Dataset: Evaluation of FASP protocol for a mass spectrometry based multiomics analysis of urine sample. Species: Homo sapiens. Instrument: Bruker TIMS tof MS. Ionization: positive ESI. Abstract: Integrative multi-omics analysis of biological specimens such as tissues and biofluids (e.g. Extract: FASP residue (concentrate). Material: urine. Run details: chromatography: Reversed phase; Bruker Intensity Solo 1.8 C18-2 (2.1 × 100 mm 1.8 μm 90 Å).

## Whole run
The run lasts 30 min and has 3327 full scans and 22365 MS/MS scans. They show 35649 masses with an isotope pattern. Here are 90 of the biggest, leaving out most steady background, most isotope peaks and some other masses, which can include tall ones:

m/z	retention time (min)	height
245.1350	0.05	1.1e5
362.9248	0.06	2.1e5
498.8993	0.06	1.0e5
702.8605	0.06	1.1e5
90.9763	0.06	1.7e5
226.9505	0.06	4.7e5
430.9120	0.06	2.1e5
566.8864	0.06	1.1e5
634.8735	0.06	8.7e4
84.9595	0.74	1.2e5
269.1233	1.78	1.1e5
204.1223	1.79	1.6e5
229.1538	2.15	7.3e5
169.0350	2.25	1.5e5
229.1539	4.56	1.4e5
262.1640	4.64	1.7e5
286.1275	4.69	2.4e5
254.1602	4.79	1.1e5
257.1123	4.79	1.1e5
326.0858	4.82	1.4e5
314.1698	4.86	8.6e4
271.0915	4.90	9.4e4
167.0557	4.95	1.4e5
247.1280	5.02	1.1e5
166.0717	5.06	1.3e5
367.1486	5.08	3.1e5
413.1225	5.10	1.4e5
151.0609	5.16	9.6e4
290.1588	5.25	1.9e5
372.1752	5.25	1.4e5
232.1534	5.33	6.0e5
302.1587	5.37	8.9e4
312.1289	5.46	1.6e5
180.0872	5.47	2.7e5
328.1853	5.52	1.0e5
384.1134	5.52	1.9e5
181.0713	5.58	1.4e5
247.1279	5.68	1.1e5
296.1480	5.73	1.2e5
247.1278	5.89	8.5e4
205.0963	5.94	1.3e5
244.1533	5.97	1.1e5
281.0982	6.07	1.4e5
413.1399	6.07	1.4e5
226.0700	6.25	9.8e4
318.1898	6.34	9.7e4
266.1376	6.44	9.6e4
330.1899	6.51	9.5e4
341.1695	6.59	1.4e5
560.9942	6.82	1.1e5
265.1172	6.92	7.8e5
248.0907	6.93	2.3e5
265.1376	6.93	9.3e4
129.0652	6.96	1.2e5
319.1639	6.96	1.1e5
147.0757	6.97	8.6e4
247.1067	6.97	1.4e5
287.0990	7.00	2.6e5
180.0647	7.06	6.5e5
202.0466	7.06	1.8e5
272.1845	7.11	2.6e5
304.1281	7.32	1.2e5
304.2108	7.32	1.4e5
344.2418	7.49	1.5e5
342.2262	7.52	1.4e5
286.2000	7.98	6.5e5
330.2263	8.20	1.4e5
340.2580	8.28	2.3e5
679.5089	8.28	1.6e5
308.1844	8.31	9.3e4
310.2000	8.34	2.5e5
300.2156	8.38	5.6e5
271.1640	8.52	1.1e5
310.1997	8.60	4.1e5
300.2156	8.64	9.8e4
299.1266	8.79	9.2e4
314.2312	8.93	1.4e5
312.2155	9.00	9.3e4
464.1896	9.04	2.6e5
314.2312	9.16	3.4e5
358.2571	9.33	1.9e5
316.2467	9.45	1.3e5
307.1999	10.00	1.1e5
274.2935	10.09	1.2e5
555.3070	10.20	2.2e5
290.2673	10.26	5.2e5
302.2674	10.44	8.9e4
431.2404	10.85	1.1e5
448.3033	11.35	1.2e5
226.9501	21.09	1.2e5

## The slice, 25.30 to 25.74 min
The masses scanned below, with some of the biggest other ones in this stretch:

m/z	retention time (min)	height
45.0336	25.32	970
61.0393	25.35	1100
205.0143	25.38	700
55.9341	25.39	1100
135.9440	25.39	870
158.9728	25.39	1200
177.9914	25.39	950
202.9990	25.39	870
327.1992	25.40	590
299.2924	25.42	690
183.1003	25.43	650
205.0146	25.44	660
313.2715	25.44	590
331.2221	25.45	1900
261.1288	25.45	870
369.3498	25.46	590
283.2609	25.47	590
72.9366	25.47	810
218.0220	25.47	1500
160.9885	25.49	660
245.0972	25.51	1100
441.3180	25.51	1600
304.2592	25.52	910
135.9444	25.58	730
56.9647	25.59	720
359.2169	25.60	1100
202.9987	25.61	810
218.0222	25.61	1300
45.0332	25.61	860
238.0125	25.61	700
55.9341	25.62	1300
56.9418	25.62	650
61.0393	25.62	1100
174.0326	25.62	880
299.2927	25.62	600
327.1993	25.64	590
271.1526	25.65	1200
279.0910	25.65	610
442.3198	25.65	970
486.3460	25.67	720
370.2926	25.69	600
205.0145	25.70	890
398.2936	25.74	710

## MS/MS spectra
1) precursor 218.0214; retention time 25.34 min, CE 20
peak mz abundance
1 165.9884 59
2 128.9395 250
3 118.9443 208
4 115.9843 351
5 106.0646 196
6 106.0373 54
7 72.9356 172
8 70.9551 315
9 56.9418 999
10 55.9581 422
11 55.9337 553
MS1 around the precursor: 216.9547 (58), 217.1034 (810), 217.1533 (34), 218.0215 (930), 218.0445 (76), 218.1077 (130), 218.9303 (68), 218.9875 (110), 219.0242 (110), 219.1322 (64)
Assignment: Likely inorganic or metal-containing ion. Estimated probability 0.80.

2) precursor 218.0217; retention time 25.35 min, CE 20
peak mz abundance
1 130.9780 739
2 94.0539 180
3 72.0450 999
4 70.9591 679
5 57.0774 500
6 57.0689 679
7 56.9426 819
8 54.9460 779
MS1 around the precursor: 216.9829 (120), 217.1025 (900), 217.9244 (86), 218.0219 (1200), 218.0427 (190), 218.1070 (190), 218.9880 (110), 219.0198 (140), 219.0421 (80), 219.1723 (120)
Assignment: Likely inorganic or metal-containing ion. This scan alone may not settle the call. Estimated probability 0.78.

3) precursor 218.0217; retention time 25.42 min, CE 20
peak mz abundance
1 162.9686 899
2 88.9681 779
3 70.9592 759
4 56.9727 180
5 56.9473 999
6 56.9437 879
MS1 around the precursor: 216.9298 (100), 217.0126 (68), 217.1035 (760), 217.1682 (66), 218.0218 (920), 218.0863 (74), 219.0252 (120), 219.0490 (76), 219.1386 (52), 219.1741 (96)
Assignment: Likely inorganic or metal-containing ion. Estimated probability 0.65.

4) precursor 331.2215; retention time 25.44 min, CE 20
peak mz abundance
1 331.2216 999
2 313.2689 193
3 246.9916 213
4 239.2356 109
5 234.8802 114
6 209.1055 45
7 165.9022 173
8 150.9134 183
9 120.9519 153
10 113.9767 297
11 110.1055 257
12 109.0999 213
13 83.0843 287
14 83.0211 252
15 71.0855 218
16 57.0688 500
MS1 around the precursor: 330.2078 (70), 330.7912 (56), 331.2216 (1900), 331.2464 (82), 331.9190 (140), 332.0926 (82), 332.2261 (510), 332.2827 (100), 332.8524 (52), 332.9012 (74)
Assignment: Ion formula probably C16H31N2O5+. The call may need more than this one scan.

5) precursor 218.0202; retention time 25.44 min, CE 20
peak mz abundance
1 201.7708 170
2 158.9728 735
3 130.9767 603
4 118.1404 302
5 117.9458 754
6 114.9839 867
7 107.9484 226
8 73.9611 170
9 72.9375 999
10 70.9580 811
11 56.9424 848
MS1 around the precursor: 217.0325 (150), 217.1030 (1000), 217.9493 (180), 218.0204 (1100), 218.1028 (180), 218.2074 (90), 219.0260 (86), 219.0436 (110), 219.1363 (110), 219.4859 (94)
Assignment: Likely inorganic or metal-containing ion. Estimated probability 0.65.

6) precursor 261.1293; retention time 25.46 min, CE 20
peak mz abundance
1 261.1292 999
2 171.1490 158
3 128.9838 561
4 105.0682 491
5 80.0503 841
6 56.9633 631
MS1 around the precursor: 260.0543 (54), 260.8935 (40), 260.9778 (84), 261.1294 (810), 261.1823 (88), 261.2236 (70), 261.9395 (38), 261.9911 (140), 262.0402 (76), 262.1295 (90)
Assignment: Ion formula C10H22NaO6+; adduct and structure open. This ion alone may not settle the call. Much of the strong signal is not assigned to this ion.

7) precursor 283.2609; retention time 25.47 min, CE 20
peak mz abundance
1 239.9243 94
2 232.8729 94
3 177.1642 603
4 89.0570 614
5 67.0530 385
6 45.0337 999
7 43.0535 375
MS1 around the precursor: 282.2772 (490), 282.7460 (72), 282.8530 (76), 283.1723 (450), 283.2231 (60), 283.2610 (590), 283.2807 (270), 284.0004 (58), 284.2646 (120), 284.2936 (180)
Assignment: Ion formula probably C18H35O2+. This scan alone may not settle the call. Estimated probability 0.78. The spectrum may be mixed.
Fragment ions: 43.0535 = C3H7+; 45.0337 = C2H5O+; 67.0530 = C5H7+

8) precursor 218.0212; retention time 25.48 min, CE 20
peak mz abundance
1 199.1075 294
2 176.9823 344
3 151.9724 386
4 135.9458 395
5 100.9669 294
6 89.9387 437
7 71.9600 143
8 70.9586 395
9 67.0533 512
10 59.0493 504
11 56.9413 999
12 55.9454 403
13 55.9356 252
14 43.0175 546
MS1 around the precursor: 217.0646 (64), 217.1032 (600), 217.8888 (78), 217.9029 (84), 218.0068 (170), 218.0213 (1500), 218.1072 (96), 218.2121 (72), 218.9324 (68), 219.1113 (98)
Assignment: Likely inorganic or metal-containing ion. Estimated probability 0.65.

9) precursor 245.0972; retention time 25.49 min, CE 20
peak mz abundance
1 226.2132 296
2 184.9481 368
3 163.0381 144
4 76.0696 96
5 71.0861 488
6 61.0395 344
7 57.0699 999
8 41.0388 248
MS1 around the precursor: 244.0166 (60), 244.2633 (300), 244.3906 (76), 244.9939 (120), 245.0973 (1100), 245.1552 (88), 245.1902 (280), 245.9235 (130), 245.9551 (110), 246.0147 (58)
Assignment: Fragments with one fitting formula: 57.0699 C4H9+, 41.0388 C3H5+.

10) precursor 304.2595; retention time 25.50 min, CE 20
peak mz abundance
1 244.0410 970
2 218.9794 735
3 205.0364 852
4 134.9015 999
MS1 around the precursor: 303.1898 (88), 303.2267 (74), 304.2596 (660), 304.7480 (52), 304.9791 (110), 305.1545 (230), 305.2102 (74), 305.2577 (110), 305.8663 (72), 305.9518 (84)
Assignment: Ion formula probably C18H35NNaO+. This ion alone may not settle the call. Much of the strong signal is not assigned to this ion.

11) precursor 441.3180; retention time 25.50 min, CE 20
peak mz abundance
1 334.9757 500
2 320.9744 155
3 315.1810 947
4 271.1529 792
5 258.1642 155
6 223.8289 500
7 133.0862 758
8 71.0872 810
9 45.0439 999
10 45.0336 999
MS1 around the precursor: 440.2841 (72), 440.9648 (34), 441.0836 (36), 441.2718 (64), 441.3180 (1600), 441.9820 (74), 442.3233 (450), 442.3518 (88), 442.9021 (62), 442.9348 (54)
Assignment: Ion formula probably C25H45O6+. This scan alone may not settle the call.

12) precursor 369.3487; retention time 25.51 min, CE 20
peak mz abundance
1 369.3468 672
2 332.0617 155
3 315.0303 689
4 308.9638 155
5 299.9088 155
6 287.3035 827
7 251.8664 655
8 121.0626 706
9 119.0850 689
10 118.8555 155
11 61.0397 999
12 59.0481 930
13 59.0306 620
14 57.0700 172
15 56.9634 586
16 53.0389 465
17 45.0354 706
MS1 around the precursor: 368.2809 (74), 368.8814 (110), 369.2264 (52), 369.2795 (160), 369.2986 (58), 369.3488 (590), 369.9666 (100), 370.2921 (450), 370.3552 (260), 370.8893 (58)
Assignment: Fragments with one fitting formula: 119.0850 C9H11+, 57.0700 C4H9+, 53.0389 C4H5+.

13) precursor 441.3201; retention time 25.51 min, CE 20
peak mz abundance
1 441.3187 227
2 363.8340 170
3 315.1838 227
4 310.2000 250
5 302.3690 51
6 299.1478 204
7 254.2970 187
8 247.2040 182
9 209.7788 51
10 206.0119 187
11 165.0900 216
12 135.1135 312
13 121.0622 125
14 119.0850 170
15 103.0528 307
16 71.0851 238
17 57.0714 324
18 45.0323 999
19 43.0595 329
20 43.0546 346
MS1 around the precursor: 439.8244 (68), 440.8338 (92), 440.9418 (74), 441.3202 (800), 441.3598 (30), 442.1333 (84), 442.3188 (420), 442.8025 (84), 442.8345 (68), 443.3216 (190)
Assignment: Ion formula probably C25H45O6+. This scan alone may not settle the call.

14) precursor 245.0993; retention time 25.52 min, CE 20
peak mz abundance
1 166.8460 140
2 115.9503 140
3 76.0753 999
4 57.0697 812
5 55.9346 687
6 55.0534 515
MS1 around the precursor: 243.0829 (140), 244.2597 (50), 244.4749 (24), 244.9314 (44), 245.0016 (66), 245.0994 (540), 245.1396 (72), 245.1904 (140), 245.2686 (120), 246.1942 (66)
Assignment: Fragments with one fitting formula: 76.0753 C3H10NO+, 57.0697 C4H9+.

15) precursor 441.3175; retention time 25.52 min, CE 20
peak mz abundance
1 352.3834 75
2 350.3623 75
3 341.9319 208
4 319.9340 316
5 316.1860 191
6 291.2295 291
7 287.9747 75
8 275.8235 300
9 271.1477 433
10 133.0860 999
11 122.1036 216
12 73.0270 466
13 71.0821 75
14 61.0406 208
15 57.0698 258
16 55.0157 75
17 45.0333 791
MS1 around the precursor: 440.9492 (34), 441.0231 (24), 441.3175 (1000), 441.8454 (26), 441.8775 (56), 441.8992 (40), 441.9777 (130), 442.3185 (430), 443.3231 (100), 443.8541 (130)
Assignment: Fragments with one fitting formula: 133.0860 C6H13O3+, 57.0698 C4H9+, 45.0333 C2H5O+. Often a marker: 133.0860 (polyethylene glycol unit); isomers are possible.

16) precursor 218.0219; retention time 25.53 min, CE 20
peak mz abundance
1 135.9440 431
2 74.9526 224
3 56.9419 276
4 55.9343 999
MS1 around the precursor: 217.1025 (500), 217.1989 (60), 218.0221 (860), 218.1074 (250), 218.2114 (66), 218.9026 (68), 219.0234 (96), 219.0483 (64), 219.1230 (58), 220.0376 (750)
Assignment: Likely inorganic or metal-containing ion. Estimated probability 0.80.

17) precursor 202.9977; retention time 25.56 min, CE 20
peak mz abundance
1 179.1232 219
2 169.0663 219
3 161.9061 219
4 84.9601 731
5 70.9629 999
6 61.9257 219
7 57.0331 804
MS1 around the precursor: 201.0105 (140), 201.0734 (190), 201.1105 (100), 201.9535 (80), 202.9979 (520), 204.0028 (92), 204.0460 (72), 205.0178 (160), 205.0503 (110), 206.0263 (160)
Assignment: Likely inorganic or metal-containing ion. Estimated probability 0.65.

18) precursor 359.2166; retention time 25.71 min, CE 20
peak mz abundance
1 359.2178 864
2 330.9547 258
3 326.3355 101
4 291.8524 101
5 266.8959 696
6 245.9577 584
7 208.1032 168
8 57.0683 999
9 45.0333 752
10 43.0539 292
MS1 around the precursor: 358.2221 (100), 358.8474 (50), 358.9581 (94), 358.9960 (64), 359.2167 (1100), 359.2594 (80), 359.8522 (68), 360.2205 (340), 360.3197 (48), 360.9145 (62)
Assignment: Fragments with one fitting formula: 45.0333 C2H5O+, 43.0539 C3H7+.

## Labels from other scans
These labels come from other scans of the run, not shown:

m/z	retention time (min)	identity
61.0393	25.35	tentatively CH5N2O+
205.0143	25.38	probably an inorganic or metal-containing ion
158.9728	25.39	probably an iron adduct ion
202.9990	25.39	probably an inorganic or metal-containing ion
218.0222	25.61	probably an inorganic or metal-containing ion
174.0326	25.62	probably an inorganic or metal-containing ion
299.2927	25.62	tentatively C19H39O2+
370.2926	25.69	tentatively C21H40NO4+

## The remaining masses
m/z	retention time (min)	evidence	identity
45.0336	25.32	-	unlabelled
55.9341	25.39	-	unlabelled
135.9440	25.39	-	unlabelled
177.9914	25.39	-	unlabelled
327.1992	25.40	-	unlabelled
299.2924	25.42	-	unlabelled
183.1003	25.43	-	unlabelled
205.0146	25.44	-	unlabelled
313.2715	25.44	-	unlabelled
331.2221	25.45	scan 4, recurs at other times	tentatively C16H31N2O5+ (perhaps background, or a peak's tail)
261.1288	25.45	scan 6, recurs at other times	probably C10H22NaO6+ (the spectrum may be mixed) (perhaps background, or a peak's tail)
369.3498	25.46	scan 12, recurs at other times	unlabelled (perhaps background, or a peak's tail)
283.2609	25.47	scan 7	tentatively C18H35O2+ (the spectrum may be mixed)
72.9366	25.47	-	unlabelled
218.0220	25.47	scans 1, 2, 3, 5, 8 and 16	probably an inorganic or metal-containing ion
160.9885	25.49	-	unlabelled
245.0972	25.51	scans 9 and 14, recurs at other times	unlabelled (perhaps background, or a peak's tail)
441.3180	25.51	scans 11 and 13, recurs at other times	tentatively C25H45O6+ (perhaps background, or a peak's tail)
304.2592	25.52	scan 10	tentatively C18H35NNaO+ (the spectrum may be mixed)
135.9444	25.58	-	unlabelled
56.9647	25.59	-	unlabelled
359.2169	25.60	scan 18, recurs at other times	unlabelled (perhaps background, or a peak's tail)
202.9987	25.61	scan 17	probably an inorganic or metal-containing ion
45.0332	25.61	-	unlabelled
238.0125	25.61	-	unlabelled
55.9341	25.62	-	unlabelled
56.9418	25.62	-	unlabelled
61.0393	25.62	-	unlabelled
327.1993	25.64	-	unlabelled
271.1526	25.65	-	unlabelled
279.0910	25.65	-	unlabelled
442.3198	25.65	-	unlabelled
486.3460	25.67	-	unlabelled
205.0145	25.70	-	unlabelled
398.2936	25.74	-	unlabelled